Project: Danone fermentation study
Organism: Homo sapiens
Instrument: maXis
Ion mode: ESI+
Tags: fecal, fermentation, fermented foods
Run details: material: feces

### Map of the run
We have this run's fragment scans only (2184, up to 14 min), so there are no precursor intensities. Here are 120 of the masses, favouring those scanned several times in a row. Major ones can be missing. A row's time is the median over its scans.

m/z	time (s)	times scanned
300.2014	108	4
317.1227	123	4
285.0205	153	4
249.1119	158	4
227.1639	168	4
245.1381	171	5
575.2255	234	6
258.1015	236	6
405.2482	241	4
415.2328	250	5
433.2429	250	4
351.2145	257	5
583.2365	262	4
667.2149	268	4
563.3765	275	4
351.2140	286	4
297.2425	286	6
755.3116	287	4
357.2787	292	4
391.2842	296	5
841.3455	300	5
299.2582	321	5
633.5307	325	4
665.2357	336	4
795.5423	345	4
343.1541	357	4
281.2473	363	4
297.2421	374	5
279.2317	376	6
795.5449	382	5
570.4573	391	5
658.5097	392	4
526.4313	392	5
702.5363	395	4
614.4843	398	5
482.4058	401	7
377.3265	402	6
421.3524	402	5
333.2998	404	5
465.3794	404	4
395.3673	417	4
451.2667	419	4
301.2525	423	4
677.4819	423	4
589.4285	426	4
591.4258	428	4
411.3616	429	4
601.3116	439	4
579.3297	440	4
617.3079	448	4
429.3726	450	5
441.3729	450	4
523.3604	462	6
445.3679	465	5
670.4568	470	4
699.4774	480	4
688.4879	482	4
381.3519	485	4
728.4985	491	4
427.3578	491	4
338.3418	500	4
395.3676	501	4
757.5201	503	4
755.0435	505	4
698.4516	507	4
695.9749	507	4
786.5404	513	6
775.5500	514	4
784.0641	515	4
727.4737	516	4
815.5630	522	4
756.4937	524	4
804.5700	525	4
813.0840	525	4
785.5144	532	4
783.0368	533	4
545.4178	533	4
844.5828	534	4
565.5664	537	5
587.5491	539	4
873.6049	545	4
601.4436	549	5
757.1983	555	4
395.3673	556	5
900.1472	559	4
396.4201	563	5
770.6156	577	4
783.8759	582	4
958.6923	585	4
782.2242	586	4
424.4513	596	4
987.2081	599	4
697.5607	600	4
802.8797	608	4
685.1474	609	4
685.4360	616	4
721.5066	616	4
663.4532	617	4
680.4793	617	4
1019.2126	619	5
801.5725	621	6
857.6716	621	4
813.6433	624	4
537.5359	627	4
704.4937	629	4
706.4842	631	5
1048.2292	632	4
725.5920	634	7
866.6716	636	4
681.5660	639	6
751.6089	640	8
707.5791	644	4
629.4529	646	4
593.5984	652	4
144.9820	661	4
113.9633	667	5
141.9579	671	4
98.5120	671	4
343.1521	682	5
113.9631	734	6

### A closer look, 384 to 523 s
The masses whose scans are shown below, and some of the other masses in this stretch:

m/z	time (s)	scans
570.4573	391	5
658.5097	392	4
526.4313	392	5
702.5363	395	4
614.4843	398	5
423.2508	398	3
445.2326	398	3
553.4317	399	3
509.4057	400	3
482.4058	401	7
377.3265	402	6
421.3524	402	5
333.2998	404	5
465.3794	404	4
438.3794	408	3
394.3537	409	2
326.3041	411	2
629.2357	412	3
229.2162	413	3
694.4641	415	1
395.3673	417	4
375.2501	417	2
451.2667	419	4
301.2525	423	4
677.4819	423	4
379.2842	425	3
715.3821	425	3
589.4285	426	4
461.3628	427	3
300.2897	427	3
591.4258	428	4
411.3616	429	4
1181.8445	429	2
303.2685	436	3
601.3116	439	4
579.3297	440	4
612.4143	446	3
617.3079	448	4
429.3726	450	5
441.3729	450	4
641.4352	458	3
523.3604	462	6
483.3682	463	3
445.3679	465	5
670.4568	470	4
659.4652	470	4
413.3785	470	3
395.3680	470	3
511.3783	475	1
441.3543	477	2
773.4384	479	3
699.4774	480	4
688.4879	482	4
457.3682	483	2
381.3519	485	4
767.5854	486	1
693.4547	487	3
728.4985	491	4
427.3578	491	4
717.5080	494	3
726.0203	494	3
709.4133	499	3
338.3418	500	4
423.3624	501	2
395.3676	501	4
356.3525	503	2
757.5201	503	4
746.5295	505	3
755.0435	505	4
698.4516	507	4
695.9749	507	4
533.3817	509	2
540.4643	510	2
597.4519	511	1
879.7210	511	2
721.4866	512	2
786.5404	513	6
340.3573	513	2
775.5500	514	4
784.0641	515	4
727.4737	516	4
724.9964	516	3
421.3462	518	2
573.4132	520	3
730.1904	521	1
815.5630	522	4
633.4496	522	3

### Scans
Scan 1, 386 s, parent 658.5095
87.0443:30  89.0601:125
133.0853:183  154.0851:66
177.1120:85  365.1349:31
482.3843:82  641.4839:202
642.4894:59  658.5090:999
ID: The ion is C33H72NO11+. Confidence 0.99. Class: Organooxygen compounds.
Annotated peaks:
  658.5090: C33H72NO11+ (precursor)
  641.4839: C33H69O11+ (loss of NH3)
  177.1120: C8H17O4+
  154.0851: C8H12NO2+
  133.0853: C6H13O3+
  89.0601: C4H9O2+
  87.0443: C4H7O2+

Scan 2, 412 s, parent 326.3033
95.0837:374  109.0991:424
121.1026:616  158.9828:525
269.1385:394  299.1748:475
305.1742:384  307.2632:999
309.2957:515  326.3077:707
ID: The ion is C20H40NO2+. This scan alone may not settle the call.

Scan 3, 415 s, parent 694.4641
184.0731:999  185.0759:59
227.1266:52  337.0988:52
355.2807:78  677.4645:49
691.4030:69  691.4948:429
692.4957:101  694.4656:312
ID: Tentatively the lipid PS 29:0 (C35H68NO10P, [M+H]+). Confidence 0.65.
Annotated peaks:
  694.4656: C35H69NO10P+ (precursor)
  227.1266: C12H19O4+
  184.0731: C5H15NO4P+

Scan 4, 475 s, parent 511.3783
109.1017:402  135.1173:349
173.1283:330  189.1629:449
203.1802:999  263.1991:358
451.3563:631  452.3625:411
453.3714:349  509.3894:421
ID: The ion is C33H51O4+. Confidence 0.99. Class: Prenol lipids.
Annotated peaks:
  453.3714: C31H49O2+ (loss of C2H2O2)
  452.3625: C31H48O2+•
  451.3563: C31H47O2+ (loss of C2H4O2)
  263.1991: C17H27O2+
  203.1802: C15H23+
  189.1629: C14H21+
  135.1173: C10H15+
  109.1017: C8H13+

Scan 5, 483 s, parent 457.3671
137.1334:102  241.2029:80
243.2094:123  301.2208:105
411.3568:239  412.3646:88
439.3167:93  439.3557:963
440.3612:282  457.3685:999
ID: The ion is C30H49O3+. Confidence 1.00. Class: Prenol lipids.
Annotated peaks:
  457.3685: C30H49O3+ (precursor)
  439.3557: C30H47O2+ (loss of H2O)
  243.2094: C18H27+
Structure candidates for C30H48O3 [M+H]+, most likely first:
  Katonic acid, CC1(C(=O)O)CCC2(C)CCC3(C)C(=CCC4C5(C)CCC(O)C(C)(C)C5CCC43C)C2C1: 10%
  Polpunonic acid, CC1C(=O)CCC2C1(C)CCC1C2(C)CCC2(C)C3CC(C)(C(=O)O)CCC3(C)CCC12C: 4%
  none of these: 86%

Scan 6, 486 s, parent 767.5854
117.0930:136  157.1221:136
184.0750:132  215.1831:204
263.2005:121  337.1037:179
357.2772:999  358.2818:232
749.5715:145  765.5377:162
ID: Ion C48H79O7+, likely [M+H]+ of C48H78O7; structure open. Confidence 0.82. Class: Steroids and steroid derivatives. This scan alone may not settle the call.
Annotated peaks:
  749.5715: C48H77O6+ (loss of H2O)
  357.2772: C24H37O2+
  263.2005: C17H27O2+
  157.1221: C9H17O2+
Structure candidates for C48H78O7 [M+H]+, most likely first:
  CC(CCC(=O)OC1CCC2(C)C(C1)CC(O)C1C2CCC2(C)C(C(C)CCC(=O)O)CCC12)C1CCC2C3C(O)CC4CC(O)CCC4(C)C3CCC12C: 12%
  CC(CCC(=O)OC1CCC2(C)C(C1)CC(O)C1C2CCC2(C)C(C(C)CCC(=O)O)CCC12)C1CCC2C3CC(O)C4CC(O)CCC4(C)C3CCC12C: 3%
  CC(CCC(=O)O)C1CCC2C3C(O)CC4CC(OC(=O)CCC(C)C5CCC6C7CCC8CC(O)CCC8(C)C7CC(O)C56C)CCC4(C)C3CCC12C: 3%
  CC(CCC(=O)OC1CCC2(C)C(CCC3C2CC(O)C2(C)C(C(C)CCC(=O)O)CCC32)C1)C1CCC2C3C(O)CC4CC(O)CCC4(C)C3CCC12C: 3%
  none of these: 79%

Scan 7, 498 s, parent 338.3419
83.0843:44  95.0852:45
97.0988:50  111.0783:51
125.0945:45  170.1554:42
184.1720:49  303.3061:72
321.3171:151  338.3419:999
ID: The ion is C22H44NO+.

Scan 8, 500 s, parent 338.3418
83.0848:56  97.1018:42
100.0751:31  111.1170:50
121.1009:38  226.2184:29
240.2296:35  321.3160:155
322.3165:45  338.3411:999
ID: Tentatively the lipid FA 22:1 amide (C22H43NO, [M+H]+). Confidence 0.50.
Annotated peaks:
  338.3411: C22H44NO+ (precursor)
  321.3160: C22H41O+ (loss of NH3)
  121.1009: C9H13+
  111.1170: C8H15+
  100.0751: C5H10NO+
  97.1018: C7H13+
  83.0848: C6H11+

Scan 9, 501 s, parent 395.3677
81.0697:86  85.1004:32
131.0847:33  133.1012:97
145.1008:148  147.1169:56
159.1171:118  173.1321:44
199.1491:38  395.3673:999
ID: Best ion formula, uncertain: C29H47+. Confidence 0.88. Class: Steroids and steroid derivatives.
Annotated peaks:
  395.3673: C29H47+ (precursor)
  173.1321: C13H17+
  159.1171: C12H15+
  147.1169: C11H15+
  145.1008: C11H13+
  133.1012: C10H13+
  131.0847: C10H11+
  85.1004: C6H13+
  81.0697: C6H9+
Structure candidates, most likely first:
  Ikshusterol, CCC(CCC(C)C1CCC2C3C(O)C=C4CC(O)CCC4(C)C3CCC12C)C(C)C as [M+H-2H2O]+: 19%
  Stigmast-4-ene-3,6-diol, CCC(CCC(C)C1CCC2C3CC(O)C4=CC(O)CCC4(C)C3CCC12C)C(C)C as [M+H-2H2O]+: 4%
  CCC(CCC(C)C1CCC2C3C=CC4=CC=CCC4(C)C3CCC12C)C(C)C as [M+H]+: 4%
  none of these: 73%

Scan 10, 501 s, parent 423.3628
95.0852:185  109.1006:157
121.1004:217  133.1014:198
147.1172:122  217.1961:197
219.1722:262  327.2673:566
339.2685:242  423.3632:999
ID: Ion C30H47O+, likely [M+H]+ of C30H46O; structure open. Confidence 0.83.
Annotated peaks:
  423.3632: C30H47O+ (precursor)
  339.2685: C24H35O+ (loss of C6H12)
  327.2673: C23H35O+ (loss of C7H12)
  147.1172: C11H15+
  133.1014: C10H13+
  121.1004: C9H13+
  109.1006: C8H13+
  95.0852: C7H11+

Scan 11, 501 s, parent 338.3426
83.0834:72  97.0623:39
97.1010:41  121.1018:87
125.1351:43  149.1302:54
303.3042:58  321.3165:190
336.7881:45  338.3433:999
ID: The ion is C22H44NO+.

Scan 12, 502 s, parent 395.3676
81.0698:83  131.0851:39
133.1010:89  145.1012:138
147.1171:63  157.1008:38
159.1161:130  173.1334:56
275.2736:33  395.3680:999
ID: Best ion formula, uncertain: C29H47+. Confidence 0.88. Class: Steroids and steroid derivatives.
Annotated peaks:
  395.3680: C29H47+ (precursor)
  275.2736: C20H35+ (loss of C9H12)
  159.1161: C12H15+
  157.1008: C12H13+
  147.1171: C11H15+
  145.1012: C11H13+
  133.1010: C10H13+
  131.0851: C10H11+
  81.0698: C6H9+
Structure candidates, most likely first:
  Ikshusterol, CCC(CCC(C)C1CCC2C3C(O)C=C4CC(O)CCC4(C)C3CCC12C)C(C)C as [M+H-2H2O]+: 19%
  Stigmast-4-ene-3,6-diol, CCC(CCC(C)C1CCC2C3CC(O)C4=CC(O)CCC4(C)C3CCC12C)C(C)C as [M+H-2H2O]+: 4%
  CCC(CCC(C)C1CCC2C3C=CC4=CC=CCC4(C)C3CCC12C)C(C)C as [M+H]+: 4%
  none of these: 73%

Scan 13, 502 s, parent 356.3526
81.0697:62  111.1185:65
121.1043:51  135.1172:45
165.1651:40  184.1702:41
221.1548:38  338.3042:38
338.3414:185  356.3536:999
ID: The ion is C22H46NO2+.

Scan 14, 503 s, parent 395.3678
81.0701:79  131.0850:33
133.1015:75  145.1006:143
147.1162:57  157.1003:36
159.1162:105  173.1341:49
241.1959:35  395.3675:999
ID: Best ion formula, uncertain: C29H47+. Confidence 0.88.
Annotated peaks:
  395.3675: C29H47+ (precursor)
  241.1959: C18H25+ (loss of C11H22)
  159.1162: C12H15+
  157.1003: C12H13+
  147.1162: C11H15+
  145.1006: C11H13+
  133.1015: C10H13+
  131.0850: C10H11+
  81.0701: C6H9+
Structure candidates, most likely first:
  Ikshusterol, CCC(CCC(C)C1CCC2C3C(O)C=C4CC(O)CCC4(C)C3CCC12C)C(C)C as [M+H-2H2O]+: 19%
  Stigmast-4-ene-3,6-diol, CCC(CCC(C)C1CCC2C3CC(O)C4=CC(O)CCC4(C)C3CCC12C)C(C)C as [M+H-2H2O]+: 4%
  CCC(CCC(C)C1CCC2C3C=CC4=CC=CCC4(C)C3CCC12C)C(C)C as [M+H]+: 4%
  none of these: 73%

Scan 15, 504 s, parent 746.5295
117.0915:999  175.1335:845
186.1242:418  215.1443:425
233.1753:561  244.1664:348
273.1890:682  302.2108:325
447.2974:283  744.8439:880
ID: Low-mass fragments fit 117.0915 C6H13O2+. No formula scored well. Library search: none.

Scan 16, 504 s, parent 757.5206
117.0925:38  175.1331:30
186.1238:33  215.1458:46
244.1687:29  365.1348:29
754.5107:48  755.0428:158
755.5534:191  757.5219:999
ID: Best ion formula, uncertain: C41H75NO9P+. What was isolated is the M+1 isotope of that ion.

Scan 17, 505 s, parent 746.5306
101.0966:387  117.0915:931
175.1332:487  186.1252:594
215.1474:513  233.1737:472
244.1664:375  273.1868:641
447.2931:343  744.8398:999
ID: Low-mass fragments fit 117.0915 C6H13O2+, 101.0966 C6H13O+. No formula scored well. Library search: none.

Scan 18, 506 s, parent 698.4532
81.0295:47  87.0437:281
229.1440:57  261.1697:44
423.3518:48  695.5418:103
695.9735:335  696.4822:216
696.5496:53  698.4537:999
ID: Low-mass fragments fit 87.0437 C4H7O2+. No formula scored well. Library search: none.

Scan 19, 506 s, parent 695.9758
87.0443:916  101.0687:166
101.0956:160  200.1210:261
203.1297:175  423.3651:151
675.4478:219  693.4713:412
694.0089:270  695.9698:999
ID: Low-mass fragments fit 87.0443 C4H7O2+. No formula scored well. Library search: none.

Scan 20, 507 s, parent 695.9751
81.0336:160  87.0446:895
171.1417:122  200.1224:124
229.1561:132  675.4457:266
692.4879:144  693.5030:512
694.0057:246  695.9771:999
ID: Low-mass fragments fit 87.0446 C4H7O2+, 81.0336 C5H5O+. No formula scored well. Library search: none.

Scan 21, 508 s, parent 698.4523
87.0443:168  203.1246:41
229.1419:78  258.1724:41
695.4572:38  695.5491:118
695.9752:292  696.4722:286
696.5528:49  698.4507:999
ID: Low-mass fragments fit 87.0443 C4H7O2+. No formula scored well. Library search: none.

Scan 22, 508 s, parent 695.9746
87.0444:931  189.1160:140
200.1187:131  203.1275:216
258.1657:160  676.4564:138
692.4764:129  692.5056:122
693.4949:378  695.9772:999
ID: Low-mass fragments fit 87.0444 C4H7O2+. No formula scored well. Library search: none.

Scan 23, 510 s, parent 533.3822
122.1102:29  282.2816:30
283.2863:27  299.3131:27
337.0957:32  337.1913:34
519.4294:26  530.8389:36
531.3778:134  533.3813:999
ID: No formula scored well. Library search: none.

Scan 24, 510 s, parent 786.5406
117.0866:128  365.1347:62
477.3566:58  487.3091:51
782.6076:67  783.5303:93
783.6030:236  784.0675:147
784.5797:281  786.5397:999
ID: Best ion formula, uncertain: C46H77NO7P+. This scan alone may not settle the call.

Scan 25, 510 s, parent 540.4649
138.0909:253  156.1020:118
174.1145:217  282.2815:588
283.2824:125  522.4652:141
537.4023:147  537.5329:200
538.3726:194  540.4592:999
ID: Best ion formula, uncertain: C32H62NO5+. This scan alone may not settle the call.

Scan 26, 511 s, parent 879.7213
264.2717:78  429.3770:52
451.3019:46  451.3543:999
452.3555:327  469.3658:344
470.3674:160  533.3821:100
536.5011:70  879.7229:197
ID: Best ion formula, uncertain: C58H96NaO4+. Confidence 0.51.

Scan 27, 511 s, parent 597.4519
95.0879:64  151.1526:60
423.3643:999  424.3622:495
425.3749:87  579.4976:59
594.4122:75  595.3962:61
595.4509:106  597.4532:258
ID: Best ion formula, uncertain: C38H61O5+. This scan alone may not settle the call.

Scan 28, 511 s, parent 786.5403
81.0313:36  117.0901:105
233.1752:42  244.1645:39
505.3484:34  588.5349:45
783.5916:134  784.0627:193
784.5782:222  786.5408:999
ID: Best ion formula, uncertain: C46H77NO7P+. This scan alone may not settle the call.

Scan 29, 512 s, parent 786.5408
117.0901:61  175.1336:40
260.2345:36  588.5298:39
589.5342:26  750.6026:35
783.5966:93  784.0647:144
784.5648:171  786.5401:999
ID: Best ion formula, uncertain: C46H77NO7P+. This scan alone may not settle the call.

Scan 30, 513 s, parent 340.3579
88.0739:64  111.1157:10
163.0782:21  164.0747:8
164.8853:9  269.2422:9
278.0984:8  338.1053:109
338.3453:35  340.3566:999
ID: Best ion formula, uncertain: C22H46NO+. This scan alone may not settle the call.

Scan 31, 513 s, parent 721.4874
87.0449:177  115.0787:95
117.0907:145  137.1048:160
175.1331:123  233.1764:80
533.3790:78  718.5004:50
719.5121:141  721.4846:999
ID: Best ion formula, uncertain: C39H70NaO10+. This scan alone may not settle the call.

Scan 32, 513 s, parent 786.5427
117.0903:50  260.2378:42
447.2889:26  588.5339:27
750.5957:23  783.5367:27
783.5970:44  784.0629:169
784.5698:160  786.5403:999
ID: Best ion formula, uncertain: C46H77NO7P+. This scan alone may not settle the call.

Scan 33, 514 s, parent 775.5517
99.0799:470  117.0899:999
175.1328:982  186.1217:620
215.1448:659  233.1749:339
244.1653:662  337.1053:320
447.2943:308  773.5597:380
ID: No formula scored well. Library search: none.

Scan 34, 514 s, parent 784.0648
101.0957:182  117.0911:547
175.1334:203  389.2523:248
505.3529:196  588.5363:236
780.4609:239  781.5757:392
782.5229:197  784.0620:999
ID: Low-mass fragments fit 117.0911 C6H13O2+. No formula scored well. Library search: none.

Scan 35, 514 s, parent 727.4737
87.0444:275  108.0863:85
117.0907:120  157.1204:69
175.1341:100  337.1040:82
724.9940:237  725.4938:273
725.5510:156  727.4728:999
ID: Low-mass fragments fit 87.0444 C4H7O2+. No formula scored well. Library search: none.

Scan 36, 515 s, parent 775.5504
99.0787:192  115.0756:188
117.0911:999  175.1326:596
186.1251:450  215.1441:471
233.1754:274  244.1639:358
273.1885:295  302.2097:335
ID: Low-mass fragments fit 117.0911 C6H13O2+, 115.0756 C6H11O2+. No formula scored well. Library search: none.

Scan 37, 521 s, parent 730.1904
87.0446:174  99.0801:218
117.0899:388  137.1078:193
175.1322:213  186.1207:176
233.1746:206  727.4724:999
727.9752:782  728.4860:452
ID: Low-mass fragments fit 137.1078 C8H13N2+, 87.0446 C4H7O2+. No formula scored well. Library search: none.

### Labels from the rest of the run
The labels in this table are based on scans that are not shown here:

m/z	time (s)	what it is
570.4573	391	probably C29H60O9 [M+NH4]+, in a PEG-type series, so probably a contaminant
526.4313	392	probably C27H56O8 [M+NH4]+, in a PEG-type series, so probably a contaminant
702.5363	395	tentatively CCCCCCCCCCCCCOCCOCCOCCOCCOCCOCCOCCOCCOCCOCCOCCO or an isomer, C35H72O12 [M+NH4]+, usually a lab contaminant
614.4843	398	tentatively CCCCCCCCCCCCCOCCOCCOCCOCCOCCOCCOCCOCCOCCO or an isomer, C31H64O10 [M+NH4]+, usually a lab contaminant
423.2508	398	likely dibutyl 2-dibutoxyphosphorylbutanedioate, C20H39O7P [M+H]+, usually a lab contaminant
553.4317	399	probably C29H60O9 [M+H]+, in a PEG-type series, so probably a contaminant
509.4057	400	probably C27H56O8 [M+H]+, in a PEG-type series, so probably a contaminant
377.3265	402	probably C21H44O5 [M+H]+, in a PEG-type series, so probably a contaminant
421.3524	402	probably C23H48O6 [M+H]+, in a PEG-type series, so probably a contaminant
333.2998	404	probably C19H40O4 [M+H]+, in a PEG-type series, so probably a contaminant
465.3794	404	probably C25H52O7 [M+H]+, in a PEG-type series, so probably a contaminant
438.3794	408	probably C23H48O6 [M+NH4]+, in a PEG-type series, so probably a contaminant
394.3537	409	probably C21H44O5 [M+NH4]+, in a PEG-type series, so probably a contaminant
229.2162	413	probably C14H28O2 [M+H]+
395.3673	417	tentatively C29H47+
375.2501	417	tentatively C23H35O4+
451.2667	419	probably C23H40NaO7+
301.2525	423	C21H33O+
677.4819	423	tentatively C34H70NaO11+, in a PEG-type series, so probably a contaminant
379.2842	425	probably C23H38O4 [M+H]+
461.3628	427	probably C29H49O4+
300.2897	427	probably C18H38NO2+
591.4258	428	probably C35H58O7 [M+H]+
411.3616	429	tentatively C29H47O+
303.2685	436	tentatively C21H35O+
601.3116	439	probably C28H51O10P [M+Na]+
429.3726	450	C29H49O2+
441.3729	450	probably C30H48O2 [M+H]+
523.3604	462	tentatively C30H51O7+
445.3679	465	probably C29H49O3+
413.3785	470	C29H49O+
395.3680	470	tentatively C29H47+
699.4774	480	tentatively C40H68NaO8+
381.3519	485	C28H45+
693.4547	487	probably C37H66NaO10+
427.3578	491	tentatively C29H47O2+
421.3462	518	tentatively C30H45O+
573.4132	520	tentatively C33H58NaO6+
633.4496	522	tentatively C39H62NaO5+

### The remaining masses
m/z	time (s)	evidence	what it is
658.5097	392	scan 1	C33H72NO11+, in a PEG-type series, so probably a contaminant
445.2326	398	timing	probably [M+Na]+ of the molecule that gives 423.2508 (likely dibutyl 2-dibutoxyphosphorylbutanedioate), usually a lab contaminant
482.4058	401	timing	probably [M+NH4]+ of the molecule that gives 465.3794 (C25H52O7), in a PEG-type series, so probably a contaminant
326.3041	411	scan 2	probably C20H40NO2+
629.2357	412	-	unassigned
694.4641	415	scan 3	tentatively PS 29:0, C35H68NO10P [M+H]+
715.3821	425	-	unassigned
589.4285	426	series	probably a PEG-type polymer or detergent, one of a series with steps of C2H4O
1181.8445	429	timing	probably [2M+H]+ of the molecule that gives 591.4258 (C35H58O7)
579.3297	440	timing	probably [M+H]+ of the molecule that gives 601.3116 (C28H51O10P)
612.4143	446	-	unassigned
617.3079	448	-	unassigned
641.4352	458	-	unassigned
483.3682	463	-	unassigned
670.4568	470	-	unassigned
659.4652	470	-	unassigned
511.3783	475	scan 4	C33H51O4+
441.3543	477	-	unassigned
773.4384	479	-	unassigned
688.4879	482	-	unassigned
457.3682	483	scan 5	C30H49O3+
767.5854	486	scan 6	probably C48H78O7 [M+H]+
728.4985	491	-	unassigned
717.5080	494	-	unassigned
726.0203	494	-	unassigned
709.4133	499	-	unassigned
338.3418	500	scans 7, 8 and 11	tentatively FA 22:1 amide, C22H43NO [M+H]+, usually a lab contaminant
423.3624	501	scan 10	probably C30H46O [M+H]+
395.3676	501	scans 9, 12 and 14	tentatively C29H47+
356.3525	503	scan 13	probably C22H46NO2+
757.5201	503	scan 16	perhaps an isotope peak of C41H75NO9P+
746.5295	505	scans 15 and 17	unassigned
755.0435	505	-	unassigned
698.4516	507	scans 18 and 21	unassigned
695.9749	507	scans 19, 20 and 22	unassigned
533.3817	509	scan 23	unassigned
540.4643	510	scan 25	tentatively C32H62NO5+
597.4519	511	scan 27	tentatively C38H61O5+
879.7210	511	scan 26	tentatively C58H96NaO4+
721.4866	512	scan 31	tentatively C39H70NaO10+
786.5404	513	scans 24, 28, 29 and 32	tentatively C46H77NO7P+
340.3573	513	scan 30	tentatively C22H46NO+
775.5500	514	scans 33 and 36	unassigned
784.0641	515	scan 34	unassigned
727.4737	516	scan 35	unassigned
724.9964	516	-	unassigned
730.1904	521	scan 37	unassigned
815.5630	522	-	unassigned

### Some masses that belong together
- At 398 s, 2 masses probably come from one molecule, likely dibutyl 2-dibutoxyphosphorylbutanedioate (C20H39O7P), usually a lab contaminant: 423.2508 [M+H]+ and 445.2326 [M+Na]+.
- At 404 s, 2 masses probably come from one molecule, C25H52O7, in a PEG-type series, so probably a contaminant: 465.3794 [M+H]+ and 482.4058 [M+NH4]+.
- At 428 s, 2 masses probably come from one molecule, C35H58O7: 591.4258 [M+H]+ and 1181.8445 [2M+H]+.
- At 439 s, 2 masses probably come from one molecule, C28H51O10P: 601.3116 [M+Na]+ and 579.3297 [M+H]+.